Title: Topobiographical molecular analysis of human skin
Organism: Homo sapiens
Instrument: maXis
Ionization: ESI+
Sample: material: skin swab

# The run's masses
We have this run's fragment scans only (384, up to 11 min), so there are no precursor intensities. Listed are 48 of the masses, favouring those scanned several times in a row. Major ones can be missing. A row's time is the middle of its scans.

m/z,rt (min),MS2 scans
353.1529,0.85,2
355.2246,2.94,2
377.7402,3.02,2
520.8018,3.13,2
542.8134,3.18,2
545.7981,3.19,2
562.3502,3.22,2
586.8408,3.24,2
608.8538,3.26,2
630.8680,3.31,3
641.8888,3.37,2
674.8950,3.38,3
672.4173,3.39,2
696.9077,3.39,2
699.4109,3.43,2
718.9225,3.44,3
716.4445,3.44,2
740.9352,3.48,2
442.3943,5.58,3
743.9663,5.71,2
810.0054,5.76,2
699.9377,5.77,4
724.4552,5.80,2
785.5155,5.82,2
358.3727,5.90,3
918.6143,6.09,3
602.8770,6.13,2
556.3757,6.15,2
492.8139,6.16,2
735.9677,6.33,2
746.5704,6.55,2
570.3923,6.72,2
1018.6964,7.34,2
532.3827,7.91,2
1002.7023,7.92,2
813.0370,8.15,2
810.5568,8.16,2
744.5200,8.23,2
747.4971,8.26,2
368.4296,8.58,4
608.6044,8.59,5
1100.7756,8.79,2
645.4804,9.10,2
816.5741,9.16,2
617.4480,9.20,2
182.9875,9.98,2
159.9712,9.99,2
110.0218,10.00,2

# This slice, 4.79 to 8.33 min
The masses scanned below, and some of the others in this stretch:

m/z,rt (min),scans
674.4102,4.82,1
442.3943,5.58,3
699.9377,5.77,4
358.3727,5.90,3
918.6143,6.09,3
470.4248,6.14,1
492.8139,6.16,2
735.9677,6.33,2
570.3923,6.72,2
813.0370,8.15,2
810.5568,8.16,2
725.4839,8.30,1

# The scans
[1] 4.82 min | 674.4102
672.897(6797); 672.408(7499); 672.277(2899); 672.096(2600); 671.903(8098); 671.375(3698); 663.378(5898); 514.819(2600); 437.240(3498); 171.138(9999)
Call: Tentative composition C34H60NO12+.

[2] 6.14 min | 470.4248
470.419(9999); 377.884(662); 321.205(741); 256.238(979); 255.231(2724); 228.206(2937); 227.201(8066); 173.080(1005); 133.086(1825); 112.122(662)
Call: Tentative composition C28H56NO4+.
Annotated peaks: 470.419 C28H56NO4+ precursor; 255.231 C16H31O2+; 173.080 C8H13O4+

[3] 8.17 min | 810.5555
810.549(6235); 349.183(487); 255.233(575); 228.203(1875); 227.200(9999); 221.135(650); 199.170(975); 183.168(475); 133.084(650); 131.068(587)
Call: Tentative composition C39H81NNaO14+. This ion alone may not settle the call.
Annotated peaks: 810.549 C39H81NNaO14+ precursor; 255.233 C16H31O2+; 221.135 C10H21O5+; 199.170 C12H23O2+; 131.068 C6H11O3+

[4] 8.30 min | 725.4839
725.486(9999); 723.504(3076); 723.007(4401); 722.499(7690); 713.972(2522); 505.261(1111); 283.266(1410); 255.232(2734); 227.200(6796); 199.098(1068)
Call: Tentative composition C40H69O11+.

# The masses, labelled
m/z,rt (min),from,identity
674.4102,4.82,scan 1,tentatively C34H60NO12+
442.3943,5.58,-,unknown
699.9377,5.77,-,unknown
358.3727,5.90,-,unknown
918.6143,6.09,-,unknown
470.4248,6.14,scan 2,tentatively C28H56NO4+
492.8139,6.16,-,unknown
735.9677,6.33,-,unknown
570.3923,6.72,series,"likely a PEG-type polymer or detergent, in a series 44.026 Da apart in neutral mass"
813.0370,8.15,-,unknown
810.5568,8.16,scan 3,tentatively C39H81NNaO14+
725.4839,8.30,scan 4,tentatively C40H69O11+